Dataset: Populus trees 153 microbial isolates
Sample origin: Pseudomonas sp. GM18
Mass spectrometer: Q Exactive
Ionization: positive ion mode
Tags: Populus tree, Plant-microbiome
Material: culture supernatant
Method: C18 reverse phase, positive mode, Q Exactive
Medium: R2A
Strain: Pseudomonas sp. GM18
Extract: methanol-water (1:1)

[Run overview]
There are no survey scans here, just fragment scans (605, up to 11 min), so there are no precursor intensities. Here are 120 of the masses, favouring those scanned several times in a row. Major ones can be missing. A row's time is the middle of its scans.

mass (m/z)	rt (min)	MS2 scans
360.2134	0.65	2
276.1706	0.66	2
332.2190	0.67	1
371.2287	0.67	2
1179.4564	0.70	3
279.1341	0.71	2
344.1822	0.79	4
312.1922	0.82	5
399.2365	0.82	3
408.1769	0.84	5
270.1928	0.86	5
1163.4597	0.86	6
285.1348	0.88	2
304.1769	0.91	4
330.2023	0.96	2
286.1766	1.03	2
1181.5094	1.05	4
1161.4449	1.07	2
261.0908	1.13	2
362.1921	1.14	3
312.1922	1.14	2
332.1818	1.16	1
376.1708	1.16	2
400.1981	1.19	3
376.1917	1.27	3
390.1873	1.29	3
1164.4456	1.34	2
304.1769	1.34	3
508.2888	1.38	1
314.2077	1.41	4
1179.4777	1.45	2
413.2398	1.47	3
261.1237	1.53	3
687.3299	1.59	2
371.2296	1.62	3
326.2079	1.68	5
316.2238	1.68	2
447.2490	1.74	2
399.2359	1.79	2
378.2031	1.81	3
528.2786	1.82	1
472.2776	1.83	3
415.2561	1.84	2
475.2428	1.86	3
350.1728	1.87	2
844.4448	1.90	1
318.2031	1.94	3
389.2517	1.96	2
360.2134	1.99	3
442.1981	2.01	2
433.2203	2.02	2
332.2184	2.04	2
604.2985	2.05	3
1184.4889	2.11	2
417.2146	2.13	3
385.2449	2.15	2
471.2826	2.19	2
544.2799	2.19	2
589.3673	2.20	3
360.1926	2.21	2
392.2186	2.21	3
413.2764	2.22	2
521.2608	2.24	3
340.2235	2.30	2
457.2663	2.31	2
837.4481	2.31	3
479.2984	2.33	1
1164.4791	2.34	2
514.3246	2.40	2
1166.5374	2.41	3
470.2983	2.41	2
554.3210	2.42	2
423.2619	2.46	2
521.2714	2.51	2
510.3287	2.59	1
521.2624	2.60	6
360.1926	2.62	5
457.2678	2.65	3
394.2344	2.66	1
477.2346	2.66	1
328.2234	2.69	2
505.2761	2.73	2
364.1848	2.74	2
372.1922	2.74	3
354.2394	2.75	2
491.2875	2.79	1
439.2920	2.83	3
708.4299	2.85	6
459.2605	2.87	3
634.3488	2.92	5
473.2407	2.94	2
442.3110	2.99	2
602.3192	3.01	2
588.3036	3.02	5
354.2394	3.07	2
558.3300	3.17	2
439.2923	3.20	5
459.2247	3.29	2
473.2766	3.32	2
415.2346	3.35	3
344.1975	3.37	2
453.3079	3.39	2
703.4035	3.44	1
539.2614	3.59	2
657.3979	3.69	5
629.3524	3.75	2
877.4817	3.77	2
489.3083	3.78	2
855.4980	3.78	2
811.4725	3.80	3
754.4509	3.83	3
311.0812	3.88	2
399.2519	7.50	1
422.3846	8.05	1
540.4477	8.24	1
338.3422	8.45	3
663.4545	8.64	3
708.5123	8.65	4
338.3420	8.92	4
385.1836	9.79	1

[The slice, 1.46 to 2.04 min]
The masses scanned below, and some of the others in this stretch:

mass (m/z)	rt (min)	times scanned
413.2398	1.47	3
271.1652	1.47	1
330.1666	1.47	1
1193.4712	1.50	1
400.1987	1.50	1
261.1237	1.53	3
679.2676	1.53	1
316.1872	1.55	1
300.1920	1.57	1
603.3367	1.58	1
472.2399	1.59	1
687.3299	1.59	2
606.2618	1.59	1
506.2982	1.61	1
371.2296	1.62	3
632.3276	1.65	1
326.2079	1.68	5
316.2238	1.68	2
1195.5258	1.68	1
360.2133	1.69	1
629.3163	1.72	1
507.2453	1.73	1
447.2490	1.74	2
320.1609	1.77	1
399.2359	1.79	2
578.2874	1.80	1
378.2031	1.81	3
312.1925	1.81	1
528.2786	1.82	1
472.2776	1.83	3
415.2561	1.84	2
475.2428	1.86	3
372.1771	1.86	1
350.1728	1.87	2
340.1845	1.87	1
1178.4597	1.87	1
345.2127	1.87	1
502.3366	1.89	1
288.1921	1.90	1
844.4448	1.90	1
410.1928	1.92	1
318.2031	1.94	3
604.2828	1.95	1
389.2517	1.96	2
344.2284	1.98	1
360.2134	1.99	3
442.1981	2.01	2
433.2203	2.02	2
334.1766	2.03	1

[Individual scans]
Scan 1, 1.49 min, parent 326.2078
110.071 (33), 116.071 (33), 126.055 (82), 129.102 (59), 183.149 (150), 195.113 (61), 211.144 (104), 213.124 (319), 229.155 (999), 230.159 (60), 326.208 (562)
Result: Ion C16H28N3O4+, likely [M+H]+ of C16H27N3O4; structure open. Class: Polypeptides.
Fragment ions: m/z 326.208 C16H28N3O4+ (precursor); m/z 229.155 C11H21N2O3+; m/z 213.124 C10H17N2O3+; m/z 211.144 C11H19N2O2+; m/z 195.113 C10H15N2O2+; m/z 183.149 C10H19N2O+; m/z 126.055 C6H8NO2+
Chance of each structure for C16H27N3O4 [M+H]+: Pro-Ile-Pro, CCC(C)C(NC(=O)C1CCCN1)C(=O)N1CCCC1C(=O)O, p=0.20; Pro-Pro-Ile, CCC(C)C(NC(=O)C1CCCN1C(=O)C1CCCN1)C(=O)O, p=0.11; Pro-Leu-Pro, CC(C)CC(NC(=O)C1CCCN1)C(=O)N1CCCC1C(=O)O, p=0.08; Pro-Pro-Leu, CC(C)CC(NC(=O)C1CCCN1C(=O)C1CCCN1)C(=O)O, p=0.05; none of these, p=0.56

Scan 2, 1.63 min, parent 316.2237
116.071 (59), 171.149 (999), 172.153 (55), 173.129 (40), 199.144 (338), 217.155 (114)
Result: Likely CC(C)C(N)C(=O)NC(C(=O)NC(C(=O)O)C(C)C)C(C)C or a close isomer (C15H29N3O4, [M+H]+).
Fragment ions: m/z 217.155 C10H21N2O3+; m/z 199.144 C10H19N2O2+; m/z 171.149 C9H19N2O+; m/z 116.071 C5H10NO2+

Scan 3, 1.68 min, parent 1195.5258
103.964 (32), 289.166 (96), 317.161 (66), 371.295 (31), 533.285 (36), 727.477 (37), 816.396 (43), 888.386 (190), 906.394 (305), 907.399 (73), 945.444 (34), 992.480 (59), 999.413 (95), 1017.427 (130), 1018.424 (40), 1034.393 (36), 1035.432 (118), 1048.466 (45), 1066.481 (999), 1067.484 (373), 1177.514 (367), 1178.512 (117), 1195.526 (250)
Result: Neutral losses: H2O to 1177.514, C5H7NO3 to 1066.481.

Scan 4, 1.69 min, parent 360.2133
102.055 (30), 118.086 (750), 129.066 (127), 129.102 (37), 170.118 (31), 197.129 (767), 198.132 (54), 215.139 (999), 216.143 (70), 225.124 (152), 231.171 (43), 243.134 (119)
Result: Ion C16H30N3O6+, likely [M+H]+ of C16H29N3O6; structure open.
Fragment ions: m/z 243.134 C11H19N2O4+; m/z 231.171 C11H23N2O3+; m/z 225.124 C11H17N2O3+; m/z 215.139 C10H19N2O3+; m/z 197.129 C10H17N2O2+; m/z 129.066 C5H9N2O2+; m/z 118.086 C5H12NO2+
Chance of each structure for C16H29N3O6 [M+H]+: Glu-Leu-Val, CC(C)CC(NC(=O)C(N)CCC(=O)O)C(=O)NC(C(=O)O)C(C)C, p=0.20; Glu-Ile-Val, CCC(C)C(NC(=O)C(N)CCC(=O)O)C(=O)NC(C(=O)O)C(C)C, p=0.07; none of these, p=0.73

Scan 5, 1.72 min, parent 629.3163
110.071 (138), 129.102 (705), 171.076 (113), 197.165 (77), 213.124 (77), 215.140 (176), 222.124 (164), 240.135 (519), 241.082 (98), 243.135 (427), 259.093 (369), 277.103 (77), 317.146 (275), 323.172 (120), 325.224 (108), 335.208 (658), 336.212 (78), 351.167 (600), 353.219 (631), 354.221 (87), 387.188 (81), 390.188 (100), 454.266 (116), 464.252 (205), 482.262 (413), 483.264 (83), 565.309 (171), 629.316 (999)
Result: Ion C27H45N6O11+, likely [M+H]+ of C27H44N6O11; structure open.
Fragment ions: m/z 629.316 C27H45N6O11+ (precursor); m/z 390.188 C16H28N3O8+; m/z 353.219 C17H29N4O4+; m/z 351.167 C16H23N4O5+; m/z 335.208 C17H27N4O3+; m/z 325.224 C16H29N4O3+; m/z 323.172 C15H23N4O4+; m/z 317.146 C12H21N4O6+; m/z 277.103 C10H17N2O7+; m/z 259.093 C10H15N2O6+; m/z 241.082 C10H13N2O5+; m/z 240.135 C11H18N3O3+; m/z 222.124 C11H16N3O2+; m/z 215.140 C10H19N2O3+; m/z 213.124 C10H17N2O3+; m/z 197.165 C11H21N2O+; m/z 171.076 C7H11N2O3+; m/z 110.071 C5H8N3+

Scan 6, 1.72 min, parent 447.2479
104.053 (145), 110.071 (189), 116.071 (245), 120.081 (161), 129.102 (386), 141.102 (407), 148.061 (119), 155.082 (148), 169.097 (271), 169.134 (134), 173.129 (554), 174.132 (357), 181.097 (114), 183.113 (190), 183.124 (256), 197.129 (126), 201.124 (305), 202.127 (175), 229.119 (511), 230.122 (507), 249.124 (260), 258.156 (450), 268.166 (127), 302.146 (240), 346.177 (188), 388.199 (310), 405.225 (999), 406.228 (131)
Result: Fragments with one fitting formula: 173.129 C8H17N2O2+, 169.134 C9H17N2O+, 169.097 C8H13N2O2+, 155.082 C7H11N2O2+, 148.061 C5H10NO4+, 141.102 C7H13N2O+, 120.081 C8H10N+, 116.071 C5H10NO2+, 110.071 C5H8N3+. Often a marker: 120.081 (phenylalanine immonium), 110.071 (histidine immonium); isomers are possible.

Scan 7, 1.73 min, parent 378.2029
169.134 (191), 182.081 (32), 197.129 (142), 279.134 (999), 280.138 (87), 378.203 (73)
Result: [M+H]+ of C19H27N3O5; a weak lead is Val-Pro-Tyr, CC(C)C(N)C(=O)N1CCCC1C(=O)NC(Cc1ccc(O)cc1)C(=O)O or something close to it.
Fragment ions: m/z 378.203 C19H28N3O5+ (precursor); m/z 279.134 C14H19N2O4+; m/z 197.129 C10H17N2O2+; m/z 169.134 C9H17N2O+

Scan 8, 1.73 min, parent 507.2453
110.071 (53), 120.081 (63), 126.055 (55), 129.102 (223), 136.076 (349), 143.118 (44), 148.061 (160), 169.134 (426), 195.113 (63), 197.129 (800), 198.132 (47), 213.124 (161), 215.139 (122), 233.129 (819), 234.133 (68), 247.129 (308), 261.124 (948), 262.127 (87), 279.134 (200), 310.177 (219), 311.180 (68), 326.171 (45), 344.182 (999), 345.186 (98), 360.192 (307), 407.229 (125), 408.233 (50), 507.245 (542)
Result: Ion C24H35N4O8+, likely [M+H]+ of C24H34N4O8; structure open.
Fragment ions: m/z 507.245 C24H35N4O8+ (precursor); m/z 407.229 C20H31N4O5+; m/z 360.192 C19H26N3O4+; m/z 344.182 C15H26N3O6+; m/z 326.171 C15H24N3O5+; m/z 310.177 C15H24N3O4+; m/z 279.134 C14H19N2O4+; m/z 261.124 C14H17N2O3+; m/z 247.129 C10H19N2O5+; m/z 233.129 C13H17N2O2+; m/z 215.139 C10H19N2O3+; m/z 213.124 C10H17N2O3+; m/z 197.129 C10H17N2O2+; m/z 195.113 C10H15N2O2+; m/z 169.134 C9H17N2O+; m/z 148.061 C5H10NO4+; m/z 143.118 C7H15N2O+; m/z 136.076 C8H10NO+; m/z 126.055 C6H8NO2+; m/z 120.081 C8H10N+; m/z 110.071 C5H8N3+
Chance of each structure for C24H34N4O8 [M+H]+: CC(C)C(NC(=O)C1CCCN1C(=O)C(N)Cc1ccc(O)cc1)C(=O)NC(CCC(=O)O)C(=O)O (in silico), p=0.16; none of these, p=0.84

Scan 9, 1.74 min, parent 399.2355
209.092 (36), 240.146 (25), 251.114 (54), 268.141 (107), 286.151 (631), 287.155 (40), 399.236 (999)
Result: Ion C17H31N6O5+, likely [M+H]+ of C17H30N6O5; structure open.
Fragment ions: m/z 399.236 C17H31N6O5+ (precursor); m/z 286.151 C11H20N5O4+; m/z 268.141 C11H18N5O3+; m/z 251.114 C11H15N4O3+; m/z 209.092 C10H13N2O3+

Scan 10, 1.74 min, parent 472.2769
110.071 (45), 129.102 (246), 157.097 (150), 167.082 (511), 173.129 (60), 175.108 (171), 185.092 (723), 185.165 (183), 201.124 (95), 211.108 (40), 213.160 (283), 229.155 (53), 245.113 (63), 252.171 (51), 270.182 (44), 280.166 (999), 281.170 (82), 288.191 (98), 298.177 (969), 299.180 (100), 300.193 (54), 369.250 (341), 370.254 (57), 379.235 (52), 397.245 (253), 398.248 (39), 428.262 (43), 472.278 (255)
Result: Ion C21H38N5O7+, likely [M+H]+ of C21H37N5O7; structure open.
Fragment ions: m/z 472.278 C21H38N5O7+ (precursor); m/z 397.245 C19H33N4O5+; m/z 379.235 C19H31N4O4+; m/z 369.250 C18H33N4O4+; m/z 300.193 C14H26N3O4+; m/z 298.177 C14H24N3O4+; m/z 288.191 C13H26N3O4+; m/z 280.166 C14H22N3O3+; m/z 270.182 C13H24N3O3+; m/z 252.171 C13H22N3O2+; m/z 245.113 C10H17N2O5+; m/z 229.155 C11H21N2O3+; m/z 213.160 C11H21N2O2+; m/z 211.108 C10H15N2O3+; m/z 201.124 C9H17N2O3+; m/z 185.165 C10H21N2O+; m/z 185.092 C8H13N2O3+; m/z 175.108 C7H15N2O3+; m/z 173.129 C8H17N2O2+; m/z 167.082 C8H11N2O2+; m/z 157.097 C7H13N2O2+; m/z 110.071 C5H8N3+

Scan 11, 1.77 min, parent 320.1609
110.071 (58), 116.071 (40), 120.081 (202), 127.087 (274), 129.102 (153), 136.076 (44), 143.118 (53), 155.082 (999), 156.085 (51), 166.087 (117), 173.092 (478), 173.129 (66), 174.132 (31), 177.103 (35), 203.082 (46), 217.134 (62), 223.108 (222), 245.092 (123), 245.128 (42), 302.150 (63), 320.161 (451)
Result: [M+H]+ of C16H21N3O4; a weak lead is Pro-Gly-Phe, O=C(CNC(=O)C1CCCN1)NC(Cc1ccccc1)C(=O)O or something close to it.
Fragment ions: m/z 320.161 C16H22N3O4+ (precursor); m/z 302.150 C16H20N3O3+; m/z 245.128 C14H17N2O2+; m/z 245.092 C13H13N2O3+; m/z 223.108 C11H15N2O3+; m/z 217.134 C13H17N2O+; m/z 203.082 C11H11N2O2+; m/z 173.129 C8H17N2O2+; m/z 173.092 C7H13N2O3+; m/z 166.087 C9H12NO2+; m/z 155.082 C7H11N2O2+; m/z 143.118 C7H15N2O+; m/z 136.076 C8H10NO+; m/z 127.087 C6H11N2O+; m/z 120.081 C8H10N+; m/z 116.071 C5H10NO2+; m/z 110.071 C5H8N3+

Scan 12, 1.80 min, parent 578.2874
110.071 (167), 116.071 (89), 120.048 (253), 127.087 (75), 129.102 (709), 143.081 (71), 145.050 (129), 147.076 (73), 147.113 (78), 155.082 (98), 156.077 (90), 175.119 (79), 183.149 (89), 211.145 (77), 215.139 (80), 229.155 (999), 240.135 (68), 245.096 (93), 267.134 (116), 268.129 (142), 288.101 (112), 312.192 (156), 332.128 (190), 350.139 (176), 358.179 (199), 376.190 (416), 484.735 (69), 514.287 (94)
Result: Best ion formula, uncertain: C24H44N5O9S+.
Fragment ions: m/z 514.287 C23H40N5O8+; m/z 376.190 C16H30N3O5S+; m/z 358.179 C16H28N3O4S+; m/z 350.139 C13H24N3O6S+; m/z 332.128 C13H22N3O5S+; m/z 312.192 C15H26N3O4+; m/z 268.129 C12H18N3O4+; m/z 267.134 C13H19N2O4+; m/z 240.135 C11H18N3O3+; m/z 229.155 C11H21N2O3+; m/z 215.139 C10H19N2O3+; m/z 211.145 C11H19N2O2+; m/z 183.149 C10H19N2O+; m/z 175.119 C6H15N4O2+; m/z 156.077 C6H10N3O2+; m/z 155.082 C7H11N2O2+; m/z 147.113 C6H15N2O2+; m/z 147.076 C5H11N2O3+; m/z 145.050 C6H9O4+; m/z 143.081 C6H11N2O2+; m/z 127.087 C6H11N2O+; m/z 120.048 C4H10NOS+; m/z 116.071 C5H10NO2+; m/z 110.071 C5H8N3+

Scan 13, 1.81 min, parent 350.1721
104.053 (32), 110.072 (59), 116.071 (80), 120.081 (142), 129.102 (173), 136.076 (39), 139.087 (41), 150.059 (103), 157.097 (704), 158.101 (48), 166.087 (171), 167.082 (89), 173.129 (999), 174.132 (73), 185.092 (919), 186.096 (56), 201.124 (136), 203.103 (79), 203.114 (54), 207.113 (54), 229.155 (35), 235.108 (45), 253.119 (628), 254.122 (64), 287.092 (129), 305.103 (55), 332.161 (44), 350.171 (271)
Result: [M+H]+ of C17H23N3O5; a weak lead is Pro-Ser-Phe, O=C(O)C(Cc1ccccc1)NC(=O)C(CO)NC(=O)C1CCCN1 or something close to it.
Fragment ions: m/z 350.171 C17H24N3O5+ (precursor); m/z 332.161 C17H22N3O4+; m/z 253.119 C12H17N2O4+; m/z 235.108 C12H15N2O3+; m/z 207.113 C11H15N2O2+; m/z 203.103 C8H15N2O4+; m/z 201.124 C9H17N2O3+; m/z 185.092 C8H13N2O3+; m/z 173.129 C8H17N2O2+; m/z 167.082 C8H11N2O2+; m/z 166.087 C9H12NO2+; m/z 157.097 C7H13N2O2+; m/z 139.087 C7H11N2O+; m/z 120.081 C8H10N+; m/z 116.071 C5H10NO2+; m/z 110.072 C5H8N3+
Chance of each structure for C17H23N3O5 [M+H]+: Pro-Ser-Phe, O=C(O)C(Cc1ccccc1)NC(=O)C(CO)NC(=O)C1CCCN1, p=0.35; none of these, p=0.65

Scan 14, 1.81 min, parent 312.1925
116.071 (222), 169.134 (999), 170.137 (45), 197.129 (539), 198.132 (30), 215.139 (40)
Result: [M+H]+ of C15H25N3O4; a weak lead is Pro-Val-Pro, CC(C)C(NC(=O)C1CCCN1)C(=O)N1CCCC1C(=O)O or something close to it.
Fragment ions: m/z 215.139 C10H19N2O3+; m/z 197.129 C10H17N2O2+; m/z 169.134 C9H17N2O+; m/z 116.071 C5H10NO2+
Chance of each structure for C15H25N3O4 [M+H]+: Pro-Val-Pro, CC(C)C(NC(=O)C1CCCN1)C(=O)N1CCCC1C(=O)O, p=0.30; Val-pro-pro, CC(C)C(N)C(=O)N1CCCC1C(=O)N1CCCC1C(=O)O, p=0.11; none of these, p=0.59

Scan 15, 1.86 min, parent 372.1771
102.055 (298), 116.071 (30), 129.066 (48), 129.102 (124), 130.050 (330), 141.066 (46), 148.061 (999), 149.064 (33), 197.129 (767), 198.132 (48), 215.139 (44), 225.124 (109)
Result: Ion C16H26N3O7+, likely [M+H]+ of C16H25N3O7; structure open.
Fragment ions: m/z 225.124 C11H17N2O3+; m/z 215.139 C10H19N2O3+; m/z 197.129 C10H17N2O2+; m/z 148.061 C5H10NO4+; m/z 141.066 C6H9N2O2+; m/z 130.050 C5H8NO3+; m/z 129.066 C5H9N2O2+; m/z 102.055 C4H8NO2+
Chance of each structure for C16H25N3O7 [M+H]+: CC(C)CC(NC(=O)C1CCC(=O)N1)C(=O)NC(CCC(=O)O)C(=O)O (in silico), p=0.11; CCC(C)C(NC(=O)C1CCC(=O)N1)C(=O)NC(CCC(=O)O)C(=O)O (in silico), p=0.03; none of these, p=0.86

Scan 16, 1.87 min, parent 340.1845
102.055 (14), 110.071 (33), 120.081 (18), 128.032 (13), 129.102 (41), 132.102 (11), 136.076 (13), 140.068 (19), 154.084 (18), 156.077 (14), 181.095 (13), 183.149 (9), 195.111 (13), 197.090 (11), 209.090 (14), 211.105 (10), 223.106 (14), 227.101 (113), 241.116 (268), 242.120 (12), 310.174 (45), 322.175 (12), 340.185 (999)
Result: Ion C14H27N3NaO5+, likely [M+Na]+ of C14H27N3O5; structure open.
Fragment ions: m/z 340.185 C14H27N3NaO5+ (precursor); m/z 322.175 C14H25N3NaO4+; m/z 310.174 C13H25N3NaO4+; m/z 241.116 C9H18N2NaO4+; m/z 227.101 C8H16N2NaO4+; m/z 223.106 C9H16N2NaO3+; m/z 209.090 C8H14N2NaO3+; m/z 197.090 C7H14N2NaO3+; m/z 195.111 C8H16N2NaO2+; m/z 181.095 C7H14N2NaO2+; m/z 156.077 C6H10N3O2+; m/z 154.084 C6H13NNaO2+; m/z 140.068 C5H11NNaO2+; m/z 136.076 C8H10NO+; m/z 132.102 C6H14NO2+; m/z 128.032 C3H7NNaO3+; m/z 120.081 C8H10N+; m/z 110.071 C5H8N3+; m/z 102.055 C4H8NO2+

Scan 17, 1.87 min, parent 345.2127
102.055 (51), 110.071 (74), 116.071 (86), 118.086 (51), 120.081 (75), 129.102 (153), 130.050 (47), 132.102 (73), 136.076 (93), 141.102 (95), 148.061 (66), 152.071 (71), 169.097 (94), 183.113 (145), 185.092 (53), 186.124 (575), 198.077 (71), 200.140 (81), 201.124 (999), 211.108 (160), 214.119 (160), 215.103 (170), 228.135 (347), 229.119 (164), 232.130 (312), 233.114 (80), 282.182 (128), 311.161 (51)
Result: Ion C15H29N4O5+, likely [M+H]+ of C15H28N4O5; structure open.
Fragment ions: m/z 282.182 C14H24N3O3+; m/z 233.114 C9H17N2O5+; m/z 232.130 C9H18N3O4+; m/z 229.119 C10H17N2O4+; m/z 228.135 C10H18N3O3+; m/z 215.103 C9H15N2O4+; m/z 214.119 C9H16N3O3+; m/z 211.108 C10H15N2O3+; m/z 201.124 C9H17N2O3+; m/z 200.140 C9H18N3O2+; m/z 198.077 C9H12NO4+; m/z 186.124 C8H16N3O2+; m/z 185.092 C8H13N2O3+; m/z 183.113 C9H15N2O2+; m/z 169.097 C8H13N2O2+; m/z 152.071 C8H10NO2+; m/z 148.061 C5H10NO4+; m/z 141.102 C7H13N2O+; m/z 136.076 C8H10NO+; m/z 132.102 C6H14NO2+; m/z 130.050 C5H8NO3+; m/z 120.081 C8H10N+; m/z 118.086 C5H12NO2+; m/z 116.071 C5H10NO2+; m/z 110.071 C5H8N3+; m/z 102.055 C4H8NO2+

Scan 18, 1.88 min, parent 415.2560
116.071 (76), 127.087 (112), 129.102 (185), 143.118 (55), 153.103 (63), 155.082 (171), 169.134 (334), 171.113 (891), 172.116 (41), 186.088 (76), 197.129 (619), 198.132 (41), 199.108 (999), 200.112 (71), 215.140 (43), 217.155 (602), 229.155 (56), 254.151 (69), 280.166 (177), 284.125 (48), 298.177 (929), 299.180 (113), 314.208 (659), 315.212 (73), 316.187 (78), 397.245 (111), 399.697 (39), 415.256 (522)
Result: Ion C19H35N4O6+, likely [M+H]+ of C19H34N4O6; structure open. Class: Polypeptides.
Fragment ions: m/z 415.256 C19H35N4O6+ (precursor); m/z 397.245 C19H33N4O5+; m/z 316.187 C14H26N3O5+; m/z 314.208 C15H28N3O4+; m/z 298.177 C14H24N3O4+; m/z 284.125 C12H18N3O5+; m/z 280.166 C14H22N3O3+; m/z 254.151 C12H20N3O3+; m/z 229.155 C11H21N2O3+; m/z 217.155 C10H21N2O3+; m/z 215.140 C10H19N2O3+; m/z 199.108 C9H15N2O3+; m/z 197.129 C10H17N2O2+; m/z 186.088 C7H12N3O3+; m/z 171.113 C8H15N2O2+; m/z 169.134 C9H17N2O+; m/z 155.082 C7H11N2O2+; m/z 153.103 C8H13N2O+; m/z 143.118 C7H15N2O+; m/z 127.087 C6H11N2O+; m/z 116.071 C5H10NO2+
Chance of each structure for C19H34N4O6 [M+H]+: CC(C)C(NC(=O)C(NC(=O)C1CCCN1C(=O)C(N)C(C)O)C(C)C)C(=O)O (in silico), p=0.18; none of these, p=0.82

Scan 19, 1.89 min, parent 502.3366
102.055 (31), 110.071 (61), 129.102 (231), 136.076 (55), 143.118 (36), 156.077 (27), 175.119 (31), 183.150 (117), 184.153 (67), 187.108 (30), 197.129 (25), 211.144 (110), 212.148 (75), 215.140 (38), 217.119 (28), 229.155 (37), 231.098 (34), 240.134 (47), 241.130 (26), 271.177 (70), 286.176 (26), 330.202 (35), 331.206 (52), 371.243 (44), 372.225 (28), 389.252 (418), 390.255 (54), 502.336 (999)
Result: Ion C22H44N7O6+, likely [M+H]+ of C22H43N7O6; structure open.
Fragment ions: m/z 502.336 C22H44N7O6+ (precursor); m/z 389.252 C16H33N6O5+; m/z 372.225 C16H30N5O5+; m/z 330.202 C15H28N3O5+; m/z 286.176 C13H24N3O4+; m/z 271.177 C12H23N4O3+; m/z 241.130 C10H17N4O3+; m/z 240.134 C11H18N3O3+; m/z 231.098 C9H15N2O5+; m/z 229.155 C11H21N2O3+; m/z 217.119 C9H17N2O4+; m/z 215.140 C10H19N2O3+; m/z 211.144 C11H19N2O2+; m/z 197.129 C10H17N2O2+; m/z 187.108 C8H15N2O3+; m/z 183.150 C10H19N2O+; m/z 175.119 C6H15N4O2+; m/z 156.077 C6H10N3O2+; m/z 143.118 C7H15N2O+; m/z 136.076 C8H10NO+; m/z 110.071 C5H8N3+; m/z 102.055 C4H8NO2+

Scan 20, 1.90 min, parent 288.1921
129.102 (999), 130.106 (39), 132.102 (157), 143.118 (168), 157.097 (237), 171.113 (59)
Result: Ion C13H26N3O4+, likely [M+H]+ of C13H25N3O4; structure open.
Fragment ions: m/z 171.113 C8H15N2O2+; m/z 157.097 C7H13N2O2+; m/z 143.118 C7H15N2O+; m/z 132.102 C6H14NO2+

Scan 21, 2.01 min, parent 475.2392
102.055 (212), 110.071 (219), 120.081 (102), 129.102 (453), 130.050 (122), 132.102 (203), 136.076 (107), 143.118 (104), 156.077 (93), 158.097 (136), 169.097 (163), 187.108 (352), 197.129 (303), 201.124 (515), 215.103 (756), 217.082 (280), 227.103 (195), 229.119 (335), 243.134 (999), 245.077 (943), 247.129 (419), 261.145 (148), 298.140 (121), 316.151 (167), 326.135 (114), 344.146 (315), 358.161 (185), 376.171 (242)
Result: Ion C20H35N4O9+, likely [M+H]+ of C20H34N4O9; structure open.
Fragment ions: m/z 376.171 C15H26N3O8+; m/z 358.161 C15H24N3O7+; m/z 344.146 C14H22N3O7+; m/z 326.135 C14H20N3O6+; m/z 316.151 C13H22N3O6+; m/z 298.140 C13H20N3O5+; m/z 261.145 C11H21N2O5+; m/z 247.129 C10H19N2O5+; m/z 245.077 C9H13N2O6+; m/z 243.134 C11H19N2O4+; m/z 229.119 C10H17N2O4+; m/z 227.103 C10H15N2O4+; m/z 217.082 C8H13N2O5+; m/z 215.103 C9H15N2O4+; m/z 201.124 C9H17N2O3+; m/z 197.129 C10H17N2O2+; m/z 187.108 C8H15N2O3+; m/z 169.097 C8H13N2O2+; m/z 158.097 C11H12N+; m/z 156.077 C6H10N3O2+; m/z 143.118 C7H15N2O+; m/z 136.076 C8H10NO+; m/z 132.102 C6H14NO2+; m/z 130.050 C5H8NO3+; m/z 120.081 C8H10N+; m/z 110.071 C5H8N3+; m/z 102.055 C4H8NO2+

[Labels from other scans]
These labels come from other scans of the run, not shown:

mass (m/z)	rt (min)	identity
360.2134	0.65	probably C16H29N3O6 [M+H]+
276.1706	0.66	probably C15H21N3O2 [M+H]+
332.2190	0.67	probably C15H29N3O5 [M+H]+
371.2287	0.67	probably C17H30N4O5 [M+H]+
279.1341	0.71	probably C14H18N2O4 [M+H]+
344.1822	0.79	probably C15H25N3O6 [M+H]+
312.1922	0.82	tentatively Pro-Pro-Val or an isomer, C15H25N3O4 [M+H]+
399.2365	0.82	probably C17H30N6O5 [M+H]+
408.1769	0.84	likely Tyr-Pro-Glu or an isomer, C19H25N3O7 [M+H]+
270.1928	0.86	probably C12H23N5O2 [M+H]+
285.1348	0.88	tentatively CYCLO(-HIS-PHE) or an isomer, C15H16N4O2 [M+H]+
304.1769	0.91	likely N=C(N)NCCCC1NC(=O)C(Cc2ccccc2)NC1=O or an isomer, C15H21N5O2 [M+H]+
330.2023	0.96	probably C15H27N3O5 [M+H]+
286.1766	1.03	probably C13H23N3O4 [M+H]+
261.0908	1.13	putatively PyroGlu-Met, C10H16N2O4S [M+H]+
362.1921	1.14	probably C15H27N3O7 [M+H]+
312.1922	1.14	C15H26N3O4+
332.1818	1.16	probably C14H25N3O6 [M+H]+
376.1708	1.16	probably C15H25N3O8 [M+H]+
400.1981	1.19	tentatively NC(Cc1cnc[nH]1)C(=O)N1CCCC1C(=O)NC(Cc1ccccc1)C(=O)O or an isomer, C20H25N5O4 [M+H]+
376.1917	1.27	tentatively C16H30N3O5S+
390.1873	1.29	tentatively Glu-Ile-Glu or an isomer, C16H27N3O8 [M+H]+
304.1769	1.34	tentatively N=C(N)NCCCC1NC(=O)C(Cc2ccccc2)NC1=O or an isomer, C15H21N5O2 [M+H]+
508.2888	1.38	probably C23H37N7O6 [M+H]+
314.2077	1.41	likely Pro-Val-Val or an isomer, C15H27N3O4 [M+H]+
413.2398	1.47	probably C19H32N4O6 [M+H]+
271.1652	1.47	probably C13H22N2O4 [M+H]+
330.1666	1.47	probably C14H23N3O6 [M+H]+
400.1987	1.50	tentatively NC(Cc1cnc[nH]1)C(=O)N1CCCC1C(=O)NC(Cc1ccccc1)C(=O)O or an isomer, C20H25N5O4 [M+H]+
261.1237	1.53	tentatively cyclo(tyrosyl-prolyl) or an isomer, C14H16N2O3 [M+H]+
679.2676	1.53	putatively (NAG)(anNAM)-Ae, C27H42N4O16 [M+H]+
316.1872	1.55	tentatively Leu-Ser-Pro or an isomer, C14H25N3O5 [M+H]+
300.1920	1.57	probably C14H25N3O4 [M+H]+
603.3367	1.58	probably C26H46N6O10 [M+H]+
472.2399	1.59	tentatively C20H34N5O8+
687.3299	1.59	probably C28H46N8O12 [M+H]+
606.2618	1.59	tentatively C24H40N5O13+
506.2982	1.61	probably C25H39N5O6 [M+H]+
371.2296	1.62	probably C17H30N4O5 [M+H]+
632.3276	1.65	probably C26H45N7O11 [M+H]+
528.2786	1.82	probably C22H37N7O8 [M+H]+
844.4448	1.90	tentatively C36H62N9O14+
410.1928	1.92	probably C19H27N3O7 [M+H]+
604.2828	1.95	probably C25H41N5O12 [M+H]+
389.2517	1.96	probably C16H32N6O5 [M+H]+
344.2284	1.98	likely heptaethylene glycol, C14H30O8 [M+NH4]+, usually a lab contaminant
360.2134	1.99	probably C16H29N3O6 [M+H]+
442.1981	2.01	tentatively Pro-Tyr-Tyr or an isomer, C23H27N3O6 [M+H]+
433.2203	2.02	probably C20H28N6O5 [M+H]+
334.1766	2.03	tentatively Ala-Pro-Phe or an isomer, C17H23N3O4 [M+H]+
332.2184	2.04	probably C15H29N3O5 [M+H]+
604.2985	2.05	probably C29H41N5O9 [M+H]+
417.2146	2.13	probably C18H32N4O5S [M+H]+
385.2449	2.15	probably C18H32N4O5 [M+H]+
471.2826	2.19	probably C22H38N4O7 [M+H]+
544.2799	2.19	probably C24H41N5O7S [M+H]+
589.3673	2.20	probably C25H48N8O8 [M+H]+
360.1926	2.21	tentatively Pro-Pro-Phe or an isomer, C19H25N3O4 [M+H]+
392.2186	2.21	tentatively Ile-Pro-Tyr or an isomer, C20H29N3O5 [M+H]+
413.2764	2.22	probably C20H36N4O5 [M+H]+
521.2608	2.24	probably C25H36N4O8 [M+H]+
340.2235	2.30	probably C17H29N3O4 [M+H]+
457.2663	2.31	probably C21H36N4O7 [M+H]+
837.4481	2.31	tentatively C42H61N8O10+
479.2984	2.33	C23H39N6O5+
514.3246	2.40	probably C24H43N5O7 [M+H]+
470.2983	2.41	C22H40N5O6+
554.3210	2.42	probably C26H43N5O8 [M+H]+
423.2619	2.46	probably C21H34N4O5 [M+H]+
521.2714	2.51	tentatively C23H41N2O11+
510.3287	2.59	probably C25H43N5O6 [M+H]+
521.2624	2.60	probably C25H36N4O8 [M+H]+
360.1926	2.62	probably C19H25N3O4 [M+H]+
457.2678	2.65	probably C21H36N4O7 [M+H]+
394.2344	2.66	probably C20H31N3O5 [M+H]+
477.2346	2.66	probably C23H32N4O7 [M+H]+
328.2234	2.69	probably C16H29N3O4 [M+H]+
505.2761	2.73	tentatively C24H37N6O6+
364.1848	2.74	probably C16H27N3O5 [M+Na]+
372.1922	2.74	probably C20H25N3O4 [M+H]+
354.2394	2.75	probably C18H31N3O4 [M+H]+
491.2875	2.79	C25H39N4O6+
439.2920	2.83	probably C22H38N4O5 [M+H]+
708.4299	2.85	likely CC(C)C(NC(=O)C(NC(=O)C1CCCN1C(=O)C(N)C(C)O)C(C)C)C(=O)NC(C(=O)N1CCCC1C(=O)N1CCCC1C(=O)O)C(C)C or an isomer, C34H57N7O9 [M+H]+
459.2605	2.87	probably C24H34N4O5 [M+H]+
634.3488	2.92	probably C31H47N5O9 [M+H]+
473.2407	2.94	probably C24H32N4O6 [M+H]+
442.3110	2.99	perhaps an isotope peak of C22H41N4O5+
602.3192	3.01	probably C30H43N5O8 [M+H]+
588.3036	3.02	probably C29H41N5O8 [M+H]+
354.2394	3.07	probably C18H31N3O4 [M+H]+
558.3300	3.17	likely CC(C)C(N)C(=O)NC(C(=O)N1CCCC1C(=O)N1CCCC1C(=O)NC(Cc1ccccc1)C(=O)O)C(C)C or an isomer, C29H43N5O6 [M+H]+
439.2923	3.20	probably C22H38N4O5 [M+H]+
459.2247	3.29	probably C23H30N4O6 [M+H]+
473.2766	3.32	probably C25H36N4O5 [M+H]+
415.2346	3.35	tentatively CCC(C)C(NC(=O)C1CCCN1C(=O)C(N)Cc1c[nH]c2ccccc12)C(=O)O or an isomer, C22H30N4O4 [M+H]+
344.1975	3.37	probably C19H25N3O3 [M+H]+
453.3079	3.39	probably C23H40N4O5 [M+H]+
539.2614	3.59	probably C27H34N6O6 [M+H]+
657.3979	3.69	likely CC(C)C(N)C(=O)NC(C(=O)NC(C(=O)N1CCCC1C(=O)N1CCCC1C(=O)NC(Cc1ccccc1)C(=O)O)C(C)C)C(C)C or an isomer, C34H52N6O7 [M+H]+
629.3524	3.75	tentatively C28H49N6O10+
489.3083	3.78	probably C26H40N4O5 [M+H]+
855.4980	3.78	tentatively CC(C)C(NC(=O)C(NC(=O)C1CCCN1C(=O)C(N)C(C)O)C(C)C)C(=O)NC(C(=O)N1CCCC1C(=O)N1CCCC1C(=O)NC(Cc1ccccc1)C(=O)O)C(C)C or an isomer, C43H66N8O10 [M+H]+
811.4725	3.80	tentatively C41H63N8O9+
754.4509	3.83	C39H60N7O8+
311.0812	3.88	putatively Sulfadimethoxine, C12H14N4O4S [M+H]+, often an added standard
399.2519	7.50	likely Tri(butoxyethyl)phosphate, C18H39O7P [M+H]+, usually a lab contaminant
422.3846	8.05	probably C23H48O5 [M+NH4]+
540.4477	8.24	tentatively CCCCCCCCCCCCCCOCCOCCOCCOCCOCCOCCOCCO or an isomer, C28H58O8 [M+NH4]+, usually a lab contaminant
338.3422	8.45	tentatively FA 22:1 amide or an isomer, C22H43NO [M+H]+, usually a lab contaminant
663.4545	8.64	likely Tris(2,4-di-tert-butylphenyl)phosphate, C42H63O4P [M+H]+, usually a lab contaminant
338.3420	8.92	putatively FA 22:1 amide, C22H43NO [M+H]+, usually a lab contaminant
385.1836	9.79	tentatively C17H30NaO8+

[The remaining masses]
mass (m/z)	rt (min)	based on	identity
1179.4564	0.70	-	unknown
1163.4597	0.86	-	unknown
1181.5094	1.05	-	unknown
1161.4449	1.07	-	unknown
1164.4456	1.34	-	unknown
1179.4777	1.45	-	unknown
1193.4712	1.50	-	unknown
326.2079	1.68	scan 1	probably C16H27N3O4 [M+H]+
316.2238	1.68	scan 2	likely CC(C)C(N)C(=O)NC(C(=O)NC(C(=O)O)C(C)C)C(C)C or an isomer, C15H29N3O4 [M+H]+
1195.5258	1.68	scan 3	unknown
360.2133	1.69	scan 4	probably C16H29N3O6 [M+H]+
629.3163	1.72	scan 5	probably C27H44N6O11 [M+H]+
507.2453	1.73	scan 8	probably C24H34N4O8 [M+H]+
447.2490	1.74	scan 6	unknown
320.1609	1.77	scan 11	tentatively Pro-Gly-Phe or an isomer, C16H21N3O4 [M+H]+
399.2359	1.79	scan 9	probably C17H30N6O5 [M+H]+
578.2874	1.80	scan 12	tentatively C24H44N5O9S+
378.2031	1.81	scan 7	tentatively Val-Pro-Tyr or an isomer, C19H27N3O5 [M+H]+
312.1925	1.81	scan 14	tentatively Pro-Val-Pro or an isomer, C15H25N3O4 [M+H]+
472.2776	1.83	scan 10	probably C21H37N5O7 [M+H]+
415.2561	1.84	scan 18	probably C19H34N4O6 [M+H]+
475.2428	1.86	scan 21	probably C20H34N4O9 [M+H]+
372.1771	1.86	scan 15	probably C16H25N3O7 [M+H]+
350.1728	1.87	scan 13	tentatively Pro-Ser-Phe or an isomer, C17H23N3O5 [M+H]+
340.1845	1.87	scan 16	probably C14H27N3O5 [M+Na]+
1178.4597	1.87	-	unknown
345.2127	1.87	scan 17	probably C15H28N4O5 [M+H]+
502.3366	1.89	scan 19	probably C22H43N7O6 [M+H]+
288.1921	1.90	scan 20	probably C13H25N3O4 [M+H]+
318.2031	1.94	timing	probably [M+H]+ of the molecule that gives 340.1845 (C14H27N3O5)
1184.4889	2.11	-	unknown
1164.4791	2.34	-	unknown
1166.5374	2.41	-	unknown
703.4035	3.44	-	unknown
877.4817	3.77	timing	probably [M+Na]+ of the molecule that gives 855.4980 (C43H66N8O10)
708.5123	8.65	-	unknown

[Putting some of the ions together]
- At 1.87 min, 2 masses probably come from one molecule, C14H27N3O5: 340.1845 [M+Na]+ and 318.2031 [M+H]+.
- At 3.78 min, 2 masses probably come from one molecule, tentatively CC(C)C(NC(=O)C(NC(=O)C1CCCN1C(=O)C(N)C(C)O)C(C)C)C(=O)NC(C(=O)N1CCCC1C(=O)N1CCCC1C(=O)NC(Cc1ccccc1)C(=O)O)C(C)C or an isomer (C43H66N8O10): 855.4980 [M+H]+ and 877.4817 [M+Na]+.